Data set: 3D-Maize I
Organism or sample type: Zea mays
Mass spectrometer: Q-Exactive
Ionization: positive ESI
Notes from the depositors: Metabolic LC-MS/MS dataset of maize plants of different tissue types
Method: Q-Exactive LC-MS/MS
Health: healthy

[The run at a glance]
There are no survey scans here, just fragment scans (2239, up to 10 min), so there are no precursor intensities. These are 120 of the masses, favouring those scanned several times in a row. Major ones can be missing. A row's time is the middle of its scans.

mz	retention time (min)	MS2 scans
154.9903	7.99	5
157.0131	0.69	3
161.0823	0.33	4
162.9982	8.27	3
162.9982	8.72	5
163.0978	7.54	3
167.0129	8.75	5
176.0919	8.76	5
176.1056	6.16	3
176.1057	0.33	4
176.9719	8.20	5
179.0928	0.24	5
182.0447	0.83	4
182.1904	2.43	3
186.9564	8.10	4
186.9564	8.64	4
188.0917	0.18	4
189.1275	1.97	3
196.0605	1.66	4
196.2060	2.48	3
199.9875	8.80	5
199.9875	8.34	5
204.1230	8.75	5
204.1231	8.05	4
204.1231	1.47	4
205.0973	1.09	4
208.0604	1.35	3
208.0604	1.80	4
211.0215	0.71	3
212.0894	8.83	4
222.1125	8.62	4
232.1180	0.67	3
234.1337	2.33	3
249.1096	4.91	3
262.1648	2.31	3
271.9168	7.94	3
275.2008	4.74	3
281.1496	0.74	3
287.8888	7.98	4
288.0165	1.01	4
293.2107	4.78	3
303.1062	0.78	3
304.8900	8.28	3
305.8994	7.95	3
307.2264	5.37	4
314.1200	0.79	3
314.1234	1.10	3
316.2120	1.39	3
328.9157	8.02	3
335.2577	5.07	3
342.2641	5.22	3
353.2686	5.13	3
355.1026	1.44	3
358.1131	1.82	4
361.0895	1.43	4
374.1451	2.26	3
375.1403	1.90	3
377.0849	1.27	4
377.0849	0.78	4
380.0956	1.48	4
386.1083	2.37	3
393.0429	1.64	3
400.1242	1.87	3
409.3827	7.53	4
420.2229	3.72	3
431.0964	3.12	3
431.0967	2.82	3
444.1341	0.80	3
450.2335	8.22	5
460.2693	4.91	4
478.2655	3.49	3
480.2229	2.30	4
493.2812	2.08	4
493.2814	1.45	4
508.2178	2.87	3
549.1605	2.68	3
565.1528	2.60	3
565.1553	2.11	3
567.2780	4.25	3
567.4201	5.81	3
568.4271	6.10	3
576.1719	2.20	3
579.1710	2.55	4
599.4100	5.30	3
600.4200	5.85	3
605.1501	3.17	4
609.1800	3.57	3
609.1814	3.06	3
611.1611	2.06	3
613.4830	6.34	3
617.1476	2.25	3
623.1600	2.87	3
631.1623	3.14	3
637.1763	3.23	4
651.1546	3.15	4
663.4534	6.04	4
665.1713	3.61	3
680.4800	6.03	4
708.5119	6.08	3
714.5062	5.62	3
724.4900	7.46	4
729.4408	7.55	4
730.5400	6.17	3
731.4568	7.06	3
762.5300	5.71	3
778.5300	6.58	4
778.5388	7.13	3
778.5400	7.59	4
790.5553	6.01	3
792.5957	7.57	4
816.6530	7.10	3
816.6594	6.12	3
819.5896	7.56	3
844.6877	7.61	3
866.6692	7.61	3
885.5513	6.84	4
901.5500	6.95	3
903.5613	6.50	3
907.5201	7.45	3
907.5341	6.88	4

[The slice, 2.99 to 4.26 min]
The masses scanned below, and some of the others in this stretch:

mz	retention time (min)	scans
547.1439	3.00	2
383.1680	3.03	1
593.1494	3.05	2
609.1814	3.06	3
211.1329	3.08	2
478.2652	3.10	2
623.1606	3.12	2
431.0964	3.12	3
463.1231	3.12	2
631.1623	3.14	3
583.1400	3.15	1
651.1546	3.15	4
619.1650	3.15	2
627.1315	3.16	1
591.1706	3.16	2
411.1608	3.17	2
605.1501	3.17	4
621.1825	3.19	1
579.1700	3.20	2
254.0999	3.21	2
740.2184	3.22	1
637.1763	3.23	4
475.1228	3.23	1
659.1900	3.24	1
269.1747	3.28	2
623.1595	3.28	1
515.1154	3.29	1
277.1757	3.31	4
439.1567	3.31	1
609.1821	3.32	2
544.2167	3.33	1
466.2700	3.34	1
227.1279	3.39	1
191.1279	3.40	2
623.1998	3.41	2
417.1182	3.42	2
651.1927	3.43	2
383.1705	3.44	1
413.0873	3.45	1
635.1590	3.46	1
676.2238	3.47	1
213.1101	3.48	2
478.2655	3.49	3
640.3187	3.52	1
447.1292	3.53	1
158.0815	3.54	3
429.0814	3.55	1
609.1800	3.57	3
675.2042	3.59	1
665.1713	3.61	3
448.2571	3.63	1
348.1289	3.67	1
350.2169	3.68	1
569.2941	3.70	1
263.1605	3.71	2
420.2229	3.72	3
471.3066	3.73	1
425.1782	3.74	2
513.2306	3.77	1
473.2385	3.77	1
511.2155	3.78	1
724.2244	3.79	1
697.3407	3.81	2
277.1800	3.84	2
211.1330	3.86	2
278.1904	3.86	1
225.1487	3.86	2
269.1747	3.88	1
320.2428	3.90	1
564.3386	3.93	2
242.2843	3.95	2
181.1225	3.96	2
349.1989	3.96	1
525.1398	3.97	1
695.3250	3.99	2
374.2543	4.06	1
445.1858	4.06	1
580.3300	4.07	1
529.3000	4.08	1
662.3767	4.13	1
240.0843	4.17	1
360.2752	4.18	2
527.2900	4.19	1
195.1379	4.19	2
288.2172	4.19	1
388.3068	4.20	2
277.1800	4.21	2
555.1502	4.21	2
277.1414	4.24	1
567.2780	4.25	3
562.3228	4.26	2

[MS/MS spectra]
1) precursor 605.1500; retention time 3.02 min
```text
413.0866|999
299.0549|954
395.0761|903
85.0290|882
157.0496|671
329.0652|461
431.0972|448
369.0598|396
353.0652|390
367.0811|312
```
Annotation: Likely formula C28H28O15 ([M+H]+, ion C28H29O15+). Estimated probability 0.79. Likely class: Flavonoids.
Peak assignments: 85.0290 C4H5O2+; 157.0496 C7H9O4+; 299.0549 C16H11O6+; 329.0652 C17H13O7+; 353.0652 C19H13O7+; 367.0811 C20H15O7+; 369.0598 C19H13O8+; 395.0761 C21H15O8+; 413.0866 C21H17O9+; 431.0972 C21H19O10+

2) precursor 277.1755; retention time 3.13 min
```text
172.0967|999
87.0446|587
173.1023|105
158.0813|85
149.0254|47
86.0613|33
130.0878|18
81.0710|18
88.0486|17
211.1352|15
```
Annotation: Best ion formula, uncertain: C12H25N2O5+. Estimated probability 0.90.
Peak assignments: 87.0446 C4H7O2+; 158.0813 C7H12NO3+; 172.0967 C8H14NO3+

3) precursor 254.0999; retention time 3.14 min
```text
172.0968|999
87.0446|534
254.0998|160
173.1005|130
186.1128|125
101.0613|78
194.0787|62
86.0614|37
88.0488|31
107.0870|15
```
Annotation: Tentatively 2-[acetyl(2-acetyloxyethyl)amino]ethyl acetate, CC(=O)OCCN(CCOC(C)=O)C(C)=O (C10H17NO5, [M+Na]+). Estimated probability 0.65.
Peak assignments: 87.0446 C4H7O2+; 172.0968 C8H14NO3+; 186.1128 C9H16NO3+; 194.0787 C8H13NNaO3+; 254.0998 C10H17NNaO5+ precursor
Structure candidates for C10H17NO5 [M+Na]+, most likely first: 2-[acetyl(2-acetyloxyethyl)amino]ethyl acetate, CC(=O)OCCN(CCOC(C)=O)C(C)=O (0.65); not listed (0.35)

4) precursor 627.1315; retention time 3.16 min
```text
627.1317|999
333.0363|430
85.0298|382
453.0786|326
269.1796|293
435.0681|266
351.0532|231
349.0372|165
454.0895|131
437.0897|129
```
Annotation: Elutes with scan 1, and together they fit one molecule, C28H28O15, as [M+H]+ there and [M+Na]+ here. So this ion is probably C28H28NaO15+.
Peak assignments: 333.0363 C17H10NaO6+; 349.0372 C10H14NaO12+; 351.0532 C10H16NaO12+; 435.0681 C21H16NaO9+; 453.0786 C21H18NaO10+; 627.1317 C28H28NaO15+ precursor

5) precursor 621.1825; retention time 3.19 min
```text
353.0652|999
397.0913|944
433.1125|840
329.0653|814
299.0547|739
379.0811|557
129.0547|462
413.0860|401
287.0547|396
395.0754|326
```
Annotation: [M+H]+ of C29H32O15; a weak lead is CC(=O)OC1C(OC2C(c3c(O)cc4oc(-c5ccc(O)cc5)cc(=O)c4c3O)OC(CO)C(O)C2O)OC(C)C(O)C1O or something close to it. Estimated probability 0.50.
Peak assignments: 129.0547 C6H9O3+; 287.0547 C15H11O6+; 299.0547 C16H11O6+; 329.0653 C17H13O7+; 353.0652 C19H13O7+; 379.0811 C21H15O7+; 395.0754 C21H15O8+; 397.0913 C21H17O8+; 413.0860 C21H17O9+; 433.1125 C21H21O10+

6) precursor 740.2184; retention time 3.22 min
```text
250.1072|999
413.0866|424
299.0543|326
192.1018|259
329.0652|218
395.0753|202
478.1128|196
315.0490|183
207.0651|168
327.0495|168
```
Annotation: Likely formula C36H37NO16 ([M+H]+, ion C36H38NO16+). Estimated probability 0.77.
Peak assignments: 192.1018 C11H14NO2+; 207.0651 C11H11O4+; 250.1072 C13H16NO4+; 299.0543 C16H11O6+; 327.0495 C17H11O7+; 329.0652 C17H13O7+; 395.0753 C21H15O8+; 413.0866 C21H17O9+; 478.1128 C25H20NO9+

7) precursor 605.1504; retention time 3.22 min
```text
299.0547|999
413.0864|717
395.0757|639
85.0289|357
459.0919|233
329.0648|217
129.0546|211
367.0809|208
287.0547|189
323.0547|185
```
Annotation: Likely formula C28H28O15 ([M+H]+, ion C28H29O15+). Estimated probability 0.81.
Peak assignments: 85.0289 C4H5O2+; 129.0546 C6H9O3+; 287.0547 C15H11O6+; 299.0547 C16H11O6+; 323.0547 C18H11O6+; 329.0648 C17H13O7+; 367.0809 C20H15O7+; 395.0757 C21H15O8+; 413.0864 C21H17O9+; 459.0919 C22H19O11+

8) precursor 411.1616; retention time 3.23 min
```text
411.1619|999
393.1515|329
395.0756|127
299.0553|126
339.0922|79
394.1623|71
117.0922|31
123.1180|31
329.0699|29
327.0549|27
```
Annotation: Likely formula C18H28O9 ([M+Na]+, ion C18H28NaO9+). This ion alone may not settle the call. Estimated probability 0.89.
Peak assignments: 117.0922 C6H13O2+; 123.1180 C9H15+; 393.1515 C18H26NaO8+; 394.1623 C18H27NaO8+•; 411.1619 C18H28NaO9+ precursor

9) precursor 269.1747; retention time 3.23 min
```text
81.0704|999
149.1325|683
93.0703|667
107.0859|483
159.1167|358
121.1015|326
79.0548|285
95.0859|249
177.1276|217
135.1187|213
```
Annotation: Candidate ion formulas, none certain: C15H25O4+, score 0.81. The first would be C15H24O4 as [M+H]+. If C15H25O4+: peaks explained: 177.1276 C12H17O+, 159.1167 C12H15+, 149.1325 C11H17+, 121.1015 C9H13+, 107.0859 C8H11+, 95.0859 C7H11+, 93.0703 C7H9+, 81.0704 C6H9+, 79.0548 C6H7+.

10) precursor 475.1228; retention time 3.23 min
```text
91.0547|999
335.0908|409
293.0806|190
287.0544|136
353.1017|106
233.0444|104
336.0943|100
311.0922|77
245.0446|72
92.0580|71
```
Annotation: Best ion formula, uncertain: C23H23O11+. Estimated probability 0.83.
Peak assignments: 91.0547 C7H7+; 233.0444 C12H9O5+; 245.0446 C13H9O5+; 287.0544 C15H11O6+; 293.0806 C18H13O4+; 311.0922 C18H15O5+; 335.0908 C20H15O5+; 353.1017 C20H17O6+

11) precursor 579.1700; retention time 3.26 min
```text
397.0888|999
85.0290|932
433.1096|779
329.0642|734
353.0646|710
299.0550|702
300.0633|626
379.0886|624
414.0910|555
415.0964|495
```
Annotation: Likely formula C27H30O14 ([M+H]+, ion C27H31O14+).

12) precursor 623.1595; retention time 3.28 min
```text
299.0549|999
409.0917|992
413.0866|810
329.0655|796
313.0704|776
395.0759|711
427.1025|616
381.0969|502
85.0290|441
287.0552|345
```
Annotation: Likely formula C28H30O16 ([M+H]+, ion C28H31O16+). Estimated probability 0.84.
Peak assignments: 85.0290 C4H5O2+; 287.0552 C15H11O6+; 299.0549 C16H11O6+; 313.0704 C17H13O6+; 329.0655 C17H13O7+; 381.0969 C21H17O7+; 395.0759 C21H15O8+; 409.0917 C22H17O8+; 413.0866 C21H17O9+; 427.1025 C22H19O9+

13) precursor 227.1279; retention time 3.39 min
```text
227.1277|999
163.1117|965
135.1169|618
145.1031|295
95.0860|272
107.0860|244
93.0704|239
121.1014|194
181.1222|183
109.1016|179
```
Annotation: Likely formula C12H18O4 ([M+H]+, ion C12H19O4+). Estimated probability 0.91.
Peak assignments: 93.0704 C7H9+; 95.0860 C7H11+; 107.0860 C8H11+; 109.1016 C8H13+; 121.1014 C9H13+; 135.1169 C10H15+; 163.1117 C11H15O+; 181.1222 C11H17O2+; 227.1277 C12H19O4+ precursor

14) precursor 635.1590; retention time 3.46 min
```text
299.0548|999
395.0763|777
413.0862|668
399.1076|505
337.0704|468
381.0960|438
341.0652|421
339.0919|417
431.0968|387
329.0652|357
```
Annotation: Likely formula C29H30O16 ([M+H]+, ion C29H31O16+). Estimated probability 0.95.
Peak assignments: 299.0548 C16H11O6+; 329.0652 C17H13O7+; 337.0704 C19H13O6+; 339.0919 C12H19O11+; 341.0652 C18H13O7+; 381.0960 C21H17O7+; 395.0763 C21H15O8+; 399.1076 C21H19O8+; 413.0862 C21H17O9+; 431.0968 C21H19O10+

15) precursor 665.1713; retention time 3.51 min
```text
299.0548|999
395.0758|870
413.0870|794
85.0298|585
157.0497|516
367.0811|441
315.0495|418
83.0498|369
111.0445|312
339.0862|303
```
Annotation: Likely formula C30H32O17 ([M+H]+, ion C30H33O17+). Estimated probability 0.99.
Peak assignments: 83.0498 C5H7O+; 111.0445 C6H7O2+; 157.0497 C7H9O4+; 299.0548 C16H11O6+; 315.0495 C16H11O7+; 339.0862 C19H15O6+; 367.0811 C20H15O7+; 395.0758 C21H15O8+; 413.0870 C21H17O9+

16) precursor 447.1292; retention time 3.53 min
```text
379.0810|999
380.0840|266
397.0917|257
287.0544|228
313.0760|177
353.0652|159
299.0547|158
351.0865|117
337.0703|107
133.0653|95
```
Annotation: Likely formula C22H22O10 ([M+H]+, ion C22H23O10+). Estimated probability 0.92.
Peak assignments: 133.0653 C9H9O+; 287.0544 C15H11O6+; 299.0547 C16H11O6+; 337.0703 C19H13O6+; 351.0865 C20H15O6+; 353.0652 C19H13O7+; 379.0810 C21H15O7+; 397.0917 C21H17O8+

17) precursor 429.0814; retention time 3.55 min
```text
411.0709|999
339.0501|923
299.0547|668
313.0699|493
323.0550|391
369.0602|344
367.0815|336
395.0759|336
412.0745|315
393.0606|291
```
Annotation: Likely formula C21H16O10 ([M+H]+, ion C21H17O10+). Estimated probability 0.91.
Peak assignments: 299.0547 C16H11O6+; 313.0699 C17H13O6+; 323.0550 C18H11O6+; 339.0501 C18H11O7+; 367.0815 C20H15O7+; 369.0602 C19H13O8+; 393.0606 C21H13O8+; 411.0709 C21H15O9+

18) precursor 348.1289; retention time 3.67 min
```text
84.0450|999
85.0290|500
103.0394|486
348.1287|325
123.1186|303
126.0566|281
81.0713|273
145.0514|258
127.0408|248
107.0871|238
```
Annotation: Ion formula C14H22NO9+; adduct and structure open. This ion alone may not settle the call.

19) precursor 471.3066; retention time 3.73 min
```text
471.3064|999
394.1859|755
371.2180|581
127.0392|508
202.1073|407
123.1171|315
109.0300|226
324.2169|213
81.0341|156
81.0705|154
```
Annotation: Best ion formula, uncertain: C24H43N2O7+. This scan alone may not settle the call. Estimated probability 0.76.
Peak assignments: 81.0341 C5H5O+; 81.0705 C6H9+; 123.1171 C9H15+; 127.0392 C6H7O3+; 202.1073 C9H16NO4+; 324.2169 C18H30NO4+; 371.2180 C18H31N2O6+; 471.3064 C24H43N2O7+ precursor

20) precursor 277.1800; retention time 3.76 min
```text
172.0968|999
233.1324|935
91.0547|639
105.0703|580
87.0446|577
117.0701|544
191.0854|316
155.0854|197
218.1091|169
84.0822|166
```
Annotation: By mass alone: 117.0701 C9H9+, 105.0703 C8H9+, 91.0547 C7H7+, 87.0446 C4H7O2+. Often a marker: 91.0547 (benzyl or tropylium); isomers are possible.

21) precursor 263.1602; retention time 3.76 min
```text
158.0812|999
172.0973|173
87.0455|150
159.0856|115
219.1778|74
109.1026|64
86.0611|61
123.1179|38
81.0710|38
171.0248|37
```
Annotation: Best ion formula, uncertain: C11H23N2O5+. This scan alone may not settle the call. Estimated probability 0.81.
Peak assignments: 86.0611 C4H8NO+; 158.0812 C7H12NO3+; 172.0973 C8H14NO3+

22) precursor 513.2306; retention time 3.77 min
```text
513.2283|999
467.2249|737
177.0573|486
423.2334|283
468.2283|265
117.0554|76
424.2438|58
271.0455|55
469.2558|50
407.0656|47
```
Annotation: Precursor loses CH2O2 to 467.2249. By mass alone: 117.0554 C5H9O3+.

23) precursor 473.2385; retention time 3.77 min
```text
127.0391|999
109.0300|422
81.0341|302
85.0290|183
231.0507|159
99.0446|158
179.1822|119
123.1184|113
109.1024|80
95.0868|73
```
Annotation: By mass alone: 127.0391 C6H7O3+, 99.0446 C5H7O2+, 85.0290 C4H5O2+, 81.0341 C5H5O+.

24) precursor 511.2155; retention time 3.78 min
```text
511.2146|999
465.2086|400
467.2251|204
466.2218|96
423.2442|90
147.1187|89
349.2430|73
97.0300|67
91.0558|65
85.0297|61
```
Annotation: Precursor loses CO2 to 467.2251.

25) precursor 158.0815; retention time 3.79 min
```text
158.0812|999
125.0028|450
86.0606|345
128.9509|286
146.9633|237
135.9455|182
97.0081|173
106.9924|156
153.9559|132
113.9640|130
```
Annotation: Ion formula C7H12NO3+; adduct and structure open. This ion alone may not settle the call. Some main peaks are unassigned, so the spectrum may be mixed.

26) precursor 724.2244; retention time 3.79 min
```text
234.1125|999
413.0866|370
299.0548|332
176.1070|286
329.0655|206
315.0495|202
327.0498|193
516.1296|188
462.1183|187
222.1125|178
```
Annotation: Candidate ion formulas, none certain: C36H38NO15+, score 0.45.

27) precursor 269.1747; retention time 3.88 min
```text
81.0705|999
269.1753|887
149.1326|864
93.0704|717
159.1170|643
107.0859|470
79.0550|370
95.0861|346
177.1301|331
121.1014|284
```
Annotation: Ion formula C15H25O4+; adduct and structure open. Estimated probability 1.00.
Peak assignments: 79.0550 C6H7+; 81.0705 C6H9+; 93.0704 C7H9+; 95.0861 C7H11+; 107.0859 C8H11+; 121.1014 C9H13+; 149.1326 C11H17+; 159.1170 C12H15+; 269.1753 C15H25O4+ precursor

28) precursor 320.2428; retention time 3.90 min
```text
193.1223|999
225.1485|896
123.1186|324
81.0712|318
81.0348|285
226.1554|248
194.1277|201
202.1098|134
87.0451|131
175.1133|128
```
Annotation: Best ion formula, uncertain: C16H34NO5+. The call may need more than this one scan.

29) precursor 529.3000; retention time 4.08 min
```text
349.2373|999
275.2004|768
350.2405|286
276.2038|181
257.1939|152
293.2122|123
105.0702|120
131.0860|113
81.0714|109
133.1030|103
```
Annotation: Ion formula C27H45O10+; adduct and structure open. This ion alone may not settle the call. Estimated probability 0.92.
Peak assignments: 105.0702 C8H9+; 131.0860 C10H11+; 275.2004 C18H27O2+; 293.2122 C18H29O3+; 349.2373 C21H33O4+

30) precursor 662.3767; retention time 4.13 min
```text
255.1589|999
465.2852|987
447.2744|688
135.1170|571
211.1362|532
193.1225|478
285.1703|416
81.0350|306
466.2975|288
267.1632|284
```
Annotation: Ion formula C32H56NO13+; adduct and structure open. Estimated probability 0.93.
Peak assignments: 135.1170 C10H15+; 193.1225 C12H17O2+; 211.1362 C15H17N+•; 255.1589 C14H23O4+; 267.1632 C18H21NO+•; 285.1703 C15H25O5+; 465.2852 C26H41O7+; 466.2975 C29H40NO4+

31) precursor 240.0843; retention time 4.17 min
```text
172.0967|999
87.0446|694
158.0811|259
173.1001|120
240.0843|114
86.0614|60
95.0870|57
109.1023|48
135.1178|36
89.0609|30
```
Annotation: Likely formula C9H15NO5 ([M+Na]+, ion C9H15NNaO5+). This ion alone may not settle the call. Estimated probability 0.92.
Peak assignments: 87.0446 C4H7O2+; 109.1023 C8H13+; 158.0811 C7H12NO3+; 172.0967 C8H14NO3+; 240.0843 C9H15NNaO5+ precursor

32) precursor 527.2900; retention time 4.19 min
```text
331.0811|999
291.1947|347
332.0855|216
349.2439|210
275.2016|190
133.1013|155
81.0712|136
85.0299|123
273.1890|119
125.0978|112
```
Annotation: By mass alone: 133.1013 C10H13+.

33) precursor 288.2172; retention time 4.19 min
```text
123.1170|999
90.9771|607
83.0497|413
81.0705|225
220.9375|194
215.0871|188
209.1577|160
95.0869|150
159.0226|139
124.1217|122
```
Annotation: Likely formula C15H26O4 ([M+NH4]+, ion C15H30NO4+). Estimated probability 0.91.
Peak assignments: 81.0705 C6H9+; 83.0497 C5H7O+; 123.1170 C9H15+

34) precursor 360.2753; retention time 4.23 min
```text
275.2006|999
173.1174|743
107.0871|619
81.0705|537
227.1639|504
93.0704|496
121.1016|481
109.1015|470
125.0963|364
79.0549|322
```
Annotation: Likely formula C19H34O5 ([M+NH4]+, ion C19H38NO5+). Estimated probability 0.92.
Peak assignments: 79.0549 C6H7+; 81.0705 C6H9+; 93.0704 C7H9+; 109.1015 C8H13+; 121.1016 C9H13+; 125.0963 C8H13O+; 173.1174 C9H17O3+; 227.1639 C13H23O3+; 275.2006 C18H27O2+

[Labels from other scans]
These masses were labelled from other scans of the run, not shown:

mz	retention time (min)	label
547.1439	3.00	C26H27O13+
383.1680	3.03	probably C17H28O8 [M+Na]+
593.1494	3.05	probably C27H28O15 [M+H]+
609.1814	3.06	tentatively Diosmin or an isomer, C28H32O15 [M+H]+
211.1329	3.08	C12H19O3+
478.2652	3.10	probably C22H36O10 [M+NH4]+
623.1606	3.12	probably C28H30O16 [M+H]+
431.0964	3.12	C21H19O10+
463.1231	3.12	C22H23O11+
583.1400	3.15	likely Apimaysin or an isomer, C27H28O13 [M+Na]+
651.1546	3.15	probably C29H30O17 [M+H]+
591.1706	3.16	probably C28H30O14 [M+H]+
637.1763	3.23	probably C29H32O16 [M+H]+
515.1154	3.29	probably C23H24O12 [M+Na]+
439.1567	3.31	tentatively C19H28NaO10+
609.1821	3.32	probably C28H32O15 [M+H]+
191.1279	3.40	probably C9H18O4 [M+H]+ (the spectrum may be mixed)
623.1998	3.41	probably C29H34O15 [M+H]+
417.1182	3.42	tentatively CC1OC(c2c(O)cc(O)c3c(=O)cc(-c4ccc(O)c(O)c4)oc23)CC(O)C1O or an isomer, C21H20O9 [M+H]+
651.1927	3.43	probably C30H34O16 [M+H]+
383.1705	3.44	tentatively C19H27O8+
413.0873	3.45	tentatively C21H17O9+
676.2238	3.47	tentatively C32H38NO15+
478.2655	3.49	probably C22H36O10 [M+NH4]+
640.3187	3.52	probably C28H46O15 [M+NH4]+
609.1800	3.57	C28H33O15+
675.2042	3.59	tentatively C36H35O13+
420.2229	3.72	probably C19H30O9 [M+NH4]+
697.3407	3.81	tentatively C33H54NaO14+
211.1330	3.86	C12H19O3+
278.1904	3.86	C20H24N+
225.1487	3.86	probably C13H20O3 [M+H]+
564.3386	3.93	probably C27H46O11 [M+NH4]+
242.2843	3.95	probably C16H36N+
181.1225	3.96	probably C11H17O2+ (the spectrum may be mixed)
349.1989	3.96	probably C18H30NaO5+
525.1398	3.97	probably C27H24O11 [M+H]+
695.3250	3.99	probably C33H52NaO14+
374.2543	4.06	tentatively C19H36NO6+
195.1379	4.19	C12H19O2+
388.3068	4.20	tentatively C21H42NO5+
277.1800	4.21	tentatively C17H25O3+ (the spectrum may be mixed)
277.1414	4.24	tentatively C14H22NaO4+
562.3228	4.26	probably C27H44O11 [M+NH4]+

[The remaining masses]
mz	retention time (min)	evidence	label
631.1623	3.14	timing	probably [M+Na]+ of the molecule that gives 609.1814 (tentatively Diosmin or an isomer)
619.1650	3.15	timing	probably [M+H-H2O]+ of the molecule that gives 637.1763 (C29H32O16)
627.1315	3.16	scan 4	probably C28H28O15 [M+Na]+
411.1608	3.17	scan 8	probably C18H28O9 [M+Na]+
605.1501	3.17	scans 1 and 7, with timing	probably [M+H]+ of the molecule that gives 627.1315 (C28H28O15)
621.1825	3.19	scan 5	tentatively CC(=O)OC1C(OC2C(c3c(O)cc4oc(-c5ccc(O)cc5)cc(=O)c4c3O)OC(CO)C(O)C2O)OC(C)C(O)C1O or an isomer, C29H32O15 [M+H]+
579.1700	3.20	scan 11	probably C27H30O14 [M+H]+
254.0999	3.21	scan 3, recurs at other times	tentatively 2-[acetyl(2-acetyloxyethyl)amino]ethyl acetate, C10H17NO5 [M+Na]+, usually a lab contaminant (perhaps background, or a peak's tail)
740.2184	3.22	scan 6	probably C36H37NO16 [M+H]+
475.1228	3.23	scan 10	tentatively C23H23O11+
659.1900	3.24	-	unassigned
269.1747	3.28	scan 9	unassigned
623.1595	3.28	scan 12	probably C28H30O16 [M+H]+
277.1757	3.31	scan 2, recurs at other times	tentatively C12H25N2O5+ (perhaps background, or a peak's tail)
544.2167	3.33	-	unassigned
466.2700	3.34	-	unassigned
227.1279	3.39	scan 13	probably C12H18O4 [M+H]+
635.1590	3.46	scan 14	probably C29H30O16 [M+H]+
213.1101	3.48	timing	probably [M+Na]+ of the molecule that gives 191.1279 (C9H18O4)
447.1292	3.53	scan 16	probably C22H22O10 [M+H]+
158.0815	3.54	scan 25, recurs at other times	probably C7H12NO3+ (the spectrum may be mixed) (perhaps background, or a peak's tail)
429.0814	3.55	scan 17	probably C21H16O10 [M+H]+
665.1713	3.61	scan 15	probably C30H32O17 [M+H]+
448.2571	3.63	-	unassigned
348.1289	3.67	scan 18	probably C14H22NO9+
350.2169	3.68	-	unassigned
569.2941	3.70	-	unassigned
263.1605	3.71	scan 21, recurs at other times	tentatively C11H23N2O5+ (perhaps background, or a peak's tail)
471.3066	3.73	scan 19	tentatively C24H43N2O7+
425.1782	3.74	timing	probably [M+Na]+ of the molecule that gives 420.2229 (C19H30O9)
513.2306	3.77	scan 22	unassigned
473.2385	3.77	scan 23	unassigned
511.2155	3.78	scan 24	unassigned
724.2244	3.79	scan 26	unassigned
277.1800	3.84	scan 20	unassigned
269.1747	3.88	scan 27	C15H25O4+
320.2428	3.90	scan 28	tentatively C16H34NO5+
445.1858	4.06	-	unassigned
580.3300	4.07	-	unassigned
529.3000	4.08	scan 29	probably C27H45O10+
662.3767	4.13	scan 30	C32H56NO13+
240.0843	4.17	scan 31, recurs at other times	probably C9H15NO5 [M+Na]+ (perhaps background, or a peak's tail)
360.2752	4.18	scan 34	probably C19H34O5 [M+NH4]+
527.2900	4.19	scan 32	unassigned
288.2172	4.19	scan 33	probably C15H26O4 [M+NH4]+
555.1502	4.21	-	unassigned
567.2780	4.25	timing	probably [M+Na]+ of the molecule that gives 562.3228 (C27H44O11)

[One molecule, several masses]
- At 3.06 min, 2 masses probably come from one molecule, tentatively Diosmin or an isomer (C28H32O15): 609.1814 [M+H]+ and 631.1623 [M+Na]+.
- At 3.16 min, 2 masses probably come from one molecule, C28H28O15: 627.1315 [M+Na]+ and 605.1501 [M+H]+.
- At 3.23 min, 2 masses probably come from one molecule, C29H32O16: 637.1763 [M+H]+ and 619.1650 [M+H-H2O]+.
- At 3.40 min, 2 masses probably come from one molecule, C9H18O4: 191.1279 [M+H]+ and 213.1101 [M+Na]+.
- At 3.72 min, 2 masses probably come from one molecule, C19H30O9: 420.2229 [M+NH4]+ and 425.1782 [M+Na]+.
- At 4.26 min, 2 masses probably come from one molecule, C27H44O11: 562.3228 [M+NH4]+ and 567.2780 [M+Na]+.